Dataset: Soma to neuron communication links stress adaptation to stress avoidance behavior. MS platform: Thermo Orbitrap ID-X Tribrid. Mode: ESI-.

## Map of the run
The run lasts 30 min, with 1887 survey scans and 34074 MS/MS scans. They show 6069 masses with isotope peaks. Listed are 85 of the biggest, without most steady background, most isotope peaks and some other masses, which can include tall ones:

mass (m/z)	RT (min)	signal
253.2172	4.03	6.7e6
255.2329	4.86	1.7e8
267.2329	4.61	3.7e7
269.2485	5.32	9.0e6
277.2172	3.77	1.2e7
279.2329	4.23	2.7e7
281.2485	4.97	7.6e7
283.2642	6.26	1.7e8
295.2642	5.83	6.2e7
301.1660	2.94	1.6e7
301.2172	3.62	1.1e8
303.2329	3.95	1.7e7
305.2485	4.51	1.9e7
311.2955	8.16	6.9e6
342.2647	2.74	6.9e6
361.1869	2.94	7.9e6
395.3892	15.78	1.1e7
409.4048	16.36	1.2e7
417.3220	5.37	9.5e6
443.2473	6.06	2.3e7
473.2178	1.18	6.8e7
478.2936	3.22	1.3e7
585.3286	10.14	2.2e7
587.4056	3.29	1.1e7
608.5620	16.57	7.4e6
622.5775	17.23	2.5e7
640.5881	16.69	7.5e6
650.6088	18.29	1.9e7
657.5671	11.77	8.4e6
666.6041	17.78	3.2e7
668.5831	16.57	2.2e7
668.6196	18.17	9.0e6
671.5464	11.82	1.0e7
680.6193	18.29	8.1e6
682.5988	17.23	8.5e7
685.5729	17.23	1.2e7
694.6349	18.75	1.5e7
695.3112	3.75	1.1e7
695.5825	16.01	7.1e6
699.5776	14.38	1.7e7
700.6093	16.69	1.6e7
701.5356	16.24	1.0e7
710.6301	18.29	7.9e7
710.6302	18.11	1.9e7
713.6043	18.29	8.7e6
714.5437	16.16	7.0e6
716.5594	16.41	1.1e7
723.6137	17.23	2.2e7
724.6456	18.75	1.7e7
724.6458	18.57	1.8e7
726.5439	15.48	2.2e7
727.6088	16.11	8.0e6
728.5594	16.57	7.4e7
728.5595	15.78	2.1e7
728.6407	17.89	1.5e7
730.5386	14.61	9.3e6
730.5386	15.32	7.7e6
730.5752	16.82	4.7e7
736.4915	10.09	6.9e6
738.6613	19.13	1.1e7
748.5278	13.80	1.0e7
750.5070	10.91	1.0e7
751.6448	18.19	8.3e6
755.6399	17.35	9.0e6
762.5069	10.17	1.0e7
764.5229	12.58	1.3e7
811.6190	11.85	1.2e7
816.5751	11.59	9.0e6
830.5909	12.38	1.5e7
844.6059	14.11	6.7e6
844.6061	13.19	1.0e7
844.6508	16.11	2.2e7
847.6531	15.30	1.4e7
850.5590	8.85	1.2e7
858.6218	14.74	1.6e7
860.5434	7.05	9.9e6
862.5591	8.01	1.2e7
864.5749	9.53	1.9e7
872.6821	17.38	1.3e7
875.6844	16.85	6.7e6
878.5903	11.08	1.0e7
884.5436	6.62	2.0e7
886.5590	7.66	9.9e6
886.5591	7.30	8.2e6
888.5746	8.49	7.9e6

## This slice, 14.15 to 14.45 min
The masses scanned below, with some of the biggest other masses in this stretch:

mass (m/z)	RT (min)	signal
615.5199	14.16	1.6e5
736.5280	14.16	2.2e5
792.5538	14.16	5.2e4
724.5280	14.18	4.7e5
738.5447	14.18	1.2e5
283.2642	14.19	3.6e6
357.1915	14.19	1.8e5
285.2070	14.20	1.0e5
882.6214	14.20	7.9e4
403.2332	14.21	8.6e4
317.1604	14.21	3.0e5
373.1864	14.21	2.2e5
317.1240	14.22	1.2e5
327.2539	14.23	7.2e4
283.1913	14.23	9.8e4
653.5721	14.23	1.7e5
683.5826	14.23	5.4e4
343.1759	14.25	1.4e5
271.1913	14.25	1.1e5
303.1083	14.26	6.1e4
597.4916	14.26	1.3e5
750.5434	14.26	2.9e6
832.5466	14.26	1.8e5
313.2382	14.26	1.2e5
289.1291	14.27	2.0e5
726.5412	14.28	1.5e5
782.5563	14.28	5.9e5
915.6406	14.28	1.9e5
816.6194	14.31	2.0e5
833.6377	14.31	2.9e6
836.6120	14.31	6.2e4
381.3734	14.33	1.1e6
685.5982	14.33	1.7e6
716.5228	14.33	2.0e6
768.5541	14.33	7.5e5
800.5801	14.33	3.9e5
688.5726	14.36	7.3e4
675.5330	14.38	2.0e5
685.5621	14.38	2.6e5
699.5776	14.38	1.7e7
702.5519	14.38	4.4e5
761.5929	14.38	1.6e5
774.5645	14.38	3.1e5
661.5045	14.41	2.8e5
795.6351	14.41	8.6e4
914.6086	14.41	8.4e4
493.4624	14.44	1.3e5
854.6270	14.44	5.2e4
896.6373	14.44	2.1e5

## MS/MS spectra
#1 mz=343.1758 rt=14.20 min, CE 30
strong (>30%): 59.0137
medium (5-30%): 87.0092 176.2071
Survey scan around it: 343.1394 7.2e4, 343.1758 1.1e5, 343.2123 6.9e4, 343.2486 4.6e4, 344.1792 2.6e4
Ion formula C17H27O7-; adduct and structure open.
Peaks: 87.0092: C3H3O3-; 59.0137: C2H3O2-

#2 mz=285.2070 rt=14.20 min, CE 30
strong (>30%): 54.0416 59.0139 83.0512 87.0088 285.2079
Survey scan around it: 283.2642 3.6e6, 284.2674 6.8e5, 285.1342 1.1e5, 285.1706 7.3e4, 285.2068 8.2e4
Ion formula C16H29O4-; adduct and structure open.
Peaks: 285.2079: C16H29O4- precursor; 87.0088: C3H3O3-; 59.0139: C2H3O2-

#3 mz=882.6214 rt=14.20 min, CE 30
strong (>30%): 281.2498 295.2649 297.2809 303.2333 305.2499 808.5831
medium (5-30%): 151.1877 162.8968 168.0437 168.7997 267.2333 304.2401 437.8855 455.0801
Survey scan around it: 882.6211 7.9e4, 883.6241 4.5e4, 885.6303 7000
phosphatidylcholine; PC 39:4; C47H86NO8P; [M+CH3COO]-. Only the total of carbons and double bonds is known.
Peaks: 303.2333: C20H31O2-; 297.2809: C19H37O2-; 295.2649: C19H35O2-; 267.2333: C17H31O2-; 168.0437: C4H11NO4P-

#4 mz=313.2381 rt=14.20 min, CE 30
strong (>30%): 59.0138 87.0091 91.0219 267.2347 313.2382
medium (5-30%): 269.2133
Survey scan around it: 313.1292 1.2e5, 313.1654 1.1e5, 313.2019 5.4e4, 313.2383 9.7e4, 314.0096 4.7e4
Ion formula C18H33O4-; adduct and structure open.
Peaks: 313.2382: C18H33O4- precursor; 87.0091: C3H3O3-; 59.0138: C2H3O2-

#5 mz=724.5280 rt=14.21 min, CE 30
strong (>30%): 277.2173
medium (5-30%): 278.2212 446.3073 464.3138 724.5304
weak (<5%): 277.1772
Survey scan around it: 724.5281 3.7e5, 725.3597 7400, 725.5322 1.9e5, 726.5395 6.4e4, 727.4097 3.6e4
Lipid PE O-36:4 (C41H76NO7P, [M-H]-); chains and positions are not fixed.
Peaks: 724.5304: C41H75NO7P- precursor; 464.3138: C23H47NO6P-; 277.2173: C18H29O2-

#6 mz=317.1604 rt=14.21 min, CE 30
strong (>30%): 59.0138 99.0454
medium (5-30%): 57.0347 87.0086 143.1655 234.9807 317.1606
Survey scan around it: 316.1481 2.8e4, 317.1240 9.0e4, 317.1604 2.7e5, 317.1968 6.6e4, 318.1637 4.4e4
Ion formula C15H25O7-; adduct and structure open.
Peaks: 317.1606: C15H25O7- precursor; 99.0454: C5H7O2-; 87.0086: C3H3O3-; 59.0138: C2H3O2-; 57.0347: C3H5O-

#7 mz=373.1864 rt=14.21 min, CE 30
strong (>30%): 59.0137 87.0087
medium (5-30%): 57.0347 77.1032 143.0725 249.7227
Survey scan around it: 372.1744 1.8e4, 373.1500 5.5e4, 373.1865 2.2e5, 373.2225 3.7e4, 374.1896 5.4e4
Ion formula C18H29O8-; adduct and structure open.
Peaks: 87.0087: C3H3O3-; 59.0137: C2H3O2-; 57.0347: C3H5O-

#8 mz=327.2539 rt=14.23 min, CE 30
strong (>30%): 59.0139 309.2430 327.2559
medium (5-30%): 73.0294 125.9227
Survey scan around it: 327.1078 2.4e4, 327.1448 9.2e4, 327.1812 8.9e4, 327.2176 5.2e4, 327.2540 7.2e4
Ion formula C19H35O4-; adduct and structure open.
Peaks: 327.2559: C19H35O4- precursor; 309.2430: C19H33O3-; 73.0294: C3H5O2-; 59.0139: C2H3O2-

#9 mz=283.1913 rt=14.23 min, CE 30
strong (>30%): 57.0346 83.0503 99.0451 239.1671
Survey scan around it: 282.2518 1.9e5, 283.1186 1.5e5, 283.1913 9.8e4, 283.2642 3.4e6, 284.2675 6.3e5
Ion formula probably C16H27O4-. The spectrum may be mixed.
Peaks: 99.0451: C5H7O2-; 83.0503: C5H7O-; 57.0346: C3H5O-

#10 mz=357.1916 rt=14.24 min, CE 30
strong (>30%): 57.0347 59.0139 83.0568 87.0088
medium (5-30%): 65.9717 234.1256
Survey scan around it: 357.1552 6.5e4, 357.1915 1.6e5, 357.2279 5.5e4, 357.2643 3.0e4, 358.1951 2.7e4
Ion formula C18H29O7-; adduct and structure open.
Peaks: 234.1256: C14H18O3-•; 87.0088: C3H3O3-; 59.0139: C2H3O2-; 57.0347: C3H5O-

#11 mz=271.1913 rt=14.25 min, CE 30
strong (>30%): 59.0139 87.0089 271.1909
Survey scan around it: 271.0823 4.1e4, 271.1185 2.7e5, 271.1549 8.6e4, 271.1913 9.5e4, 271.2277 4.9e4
Ion formula C15H27O4-; adduct and structure open.
Peaks: 271.1909: C15H27O4- precursor; 87.0089: C3H3O3-; 59.0139: C2H3O2-

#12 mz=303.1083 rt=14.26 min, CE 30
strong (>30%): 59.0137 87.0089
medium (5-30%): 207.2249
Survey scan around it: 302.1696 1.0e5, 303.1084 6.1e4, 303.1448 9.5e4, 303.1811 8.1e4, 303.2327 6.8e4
Ion formula C13H19O8-; adduct and structure open.
Peaks: 87.0089: C3H3O3-; 59.0137: C2H3O2-

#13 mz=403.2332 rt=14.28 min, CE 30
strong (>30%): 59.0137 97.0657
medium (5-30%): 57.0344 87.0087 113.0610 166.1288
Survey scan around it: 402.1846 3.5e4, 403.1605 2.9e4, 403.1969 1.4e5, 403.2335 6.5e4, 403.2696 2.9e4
Ion formula C20H35O8-; adduct and structure open.
Peaks: 113.0610: C6H9O2-; 97.0657: C6H9O-; 87.0087: C3H3O3-; 59.0137: C2H3O2-; 57.0344: C3H5O-

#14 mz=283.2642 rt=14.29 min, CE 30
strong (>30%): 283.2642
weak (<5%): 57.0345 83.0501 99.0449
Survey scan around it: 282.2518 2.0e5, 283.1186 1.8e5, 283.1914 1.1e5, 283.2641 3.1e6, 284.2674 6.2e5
Ion formula C18H35O2-; adduct and structure open. May be an in-source fragment.
Peaks: 283.2642: C18H35O2- precursor; 99.0449: C5H7O2-; 83.0501: C5H7O-; 57.0345: C3H5O-

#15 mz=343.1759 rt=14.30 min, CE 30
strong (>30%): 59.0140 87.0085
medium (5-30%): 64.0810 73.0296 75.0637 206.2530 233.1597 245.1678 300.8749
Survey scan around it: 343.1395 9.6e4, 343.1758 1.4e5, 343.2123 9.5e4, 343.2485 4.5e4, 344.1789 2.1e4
Ion formula probably C17H27O7-. The spectrum may be mixed.
Peaks: 87.0085: C3H3O3-; 73.0296: C3H5O2-; 59.0140: C2H3O2-

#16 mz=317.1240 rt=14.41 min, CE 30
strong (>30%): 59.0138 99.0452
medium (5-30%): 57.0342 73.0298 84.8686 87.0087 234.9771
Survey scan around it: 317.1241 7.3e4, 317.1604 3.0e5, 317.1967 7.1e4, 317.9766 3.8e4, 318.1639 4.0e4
Ion formula C14H21O8-; adduct and structure open. This scan alone may not settle the call. The spectrum may be mixed.
Peaks: 99.0452: C5H7O2-; 87.0087: C3H3O3-; 73.0298: C3H5O2-; 59.0138: C2H3O2-; 57.0342: C3H5O-

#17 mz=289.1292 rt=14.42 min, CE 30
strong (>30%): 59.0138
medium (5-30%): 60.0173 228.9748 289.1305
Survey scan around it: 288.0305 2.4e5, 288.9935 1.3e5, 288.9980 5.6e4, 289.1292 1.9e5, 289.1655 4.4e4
Ion formula C13H21O7-; adduct and structure open. This scan alone may not settle the call. The spectrum may be mixed.
Peaks: 289.1305: C13H21O7- precursor; 59.0138: C2H3O2-

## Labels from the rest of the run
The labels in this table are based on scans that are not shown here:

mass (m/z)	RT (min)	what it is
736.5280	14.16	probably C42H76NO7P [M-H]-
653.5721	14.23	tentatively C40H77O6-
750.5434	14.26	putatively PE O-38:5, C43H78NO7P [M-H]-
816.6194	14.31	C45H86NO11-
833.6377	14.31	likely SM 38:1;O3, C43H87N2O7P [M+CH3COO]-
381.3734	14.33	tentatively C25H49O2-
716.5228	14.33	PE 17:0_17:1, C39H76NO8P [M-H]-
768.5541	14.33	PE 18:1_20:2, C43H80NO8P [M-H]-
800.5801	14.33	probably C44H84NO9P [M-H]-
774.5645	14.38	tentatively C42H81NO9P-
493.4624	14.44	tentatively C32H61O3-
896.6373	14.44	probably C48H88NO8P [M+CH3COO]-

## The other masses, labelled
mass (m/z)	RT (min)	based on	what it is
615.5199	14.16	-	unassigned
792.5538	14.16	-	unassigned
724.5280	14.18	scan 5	PE O-36:4, C41H76NO7P [M-H]-
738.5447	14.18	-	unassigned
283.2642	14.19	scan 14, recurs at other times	C18H35O2- (perhaps background, or a peak's tail)
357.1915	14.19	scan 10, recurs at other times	C18H29O7- (perhaps background, or a peak's tail)
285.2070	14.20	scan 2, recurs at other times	C16H29O4- (perhaps background, or a peak's tail)
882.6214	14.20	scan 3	PC 39:4, C47H86NO8P [M+CH3COO]-
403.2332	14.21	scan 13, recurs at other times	C20H35O8- (perhaps background, or a peak's tail)
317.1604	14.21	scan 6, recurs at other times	C15H25O7- (perhaps background, or a peak's tail)
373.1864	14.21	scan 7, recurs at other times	C18H29O8- (perhaps background, or a peak's tail)
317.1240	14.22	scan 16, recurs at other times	probably C14H21O8- (the spectrum may be mixed) (perhaps background, or a peak's tail)
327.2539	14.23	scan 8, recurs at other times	C19H35O4- (perhaps background, or a peak's tail)
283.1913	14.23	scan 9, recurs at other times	tentatively C16H27O4- (the spectrum may be mixed) (perhaps background, or a peak's tail)
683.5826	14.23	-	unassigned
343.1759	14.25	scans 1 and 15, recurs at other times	C17H27O7- (perhaps background, or a peak's tail)
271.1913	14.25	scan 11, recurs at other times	C15H27O4- (perhaps background, or a peak's tail)
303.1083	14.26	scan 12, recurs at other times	C13H19O8- (perhaps background, or a peak's tail)
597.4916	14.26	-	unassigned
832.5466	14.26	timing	probably [M-H+CH3COONa]- of the molecule that gives 750.5434 (putatively PE O-38:5)
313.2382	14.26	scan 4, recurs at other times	C18H33O4- (perhaps background, or a peak's tail)
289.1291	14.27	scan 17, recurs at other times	probably C13H21O7- (the spectrum may be mixed) (perhaps background, or a peak's tail)
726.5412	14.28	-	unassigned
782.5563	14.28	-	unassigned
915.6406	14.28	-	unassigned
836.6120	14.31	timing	probably [M+NO3]- of the molecule that gives 833.6377 (likely SM 38:1;O3)
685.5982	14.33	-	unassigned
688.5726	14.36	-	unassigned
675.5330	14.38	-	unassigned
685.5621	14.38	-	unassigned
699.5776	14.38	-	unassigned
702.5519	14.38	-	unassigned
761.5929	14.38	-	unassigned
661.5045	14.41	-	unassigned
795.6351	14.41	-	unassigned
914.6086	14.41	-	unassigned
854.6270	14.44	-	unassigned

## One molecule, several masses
- At 14.26 min, 2 masses probably come from one molecule, putatively PE O-38:5 (C43H78NO7P): 750.5434 [M-H]- and 832.5466 [M-H+CH3COONa]-.
- At 14.31 min, 2 masses probably come from one molecule, likely SM 38:1;O3 (C43H87N2O7P): 833.6377 [M+CH3COO]- and 836.6120 [M+NO3]-.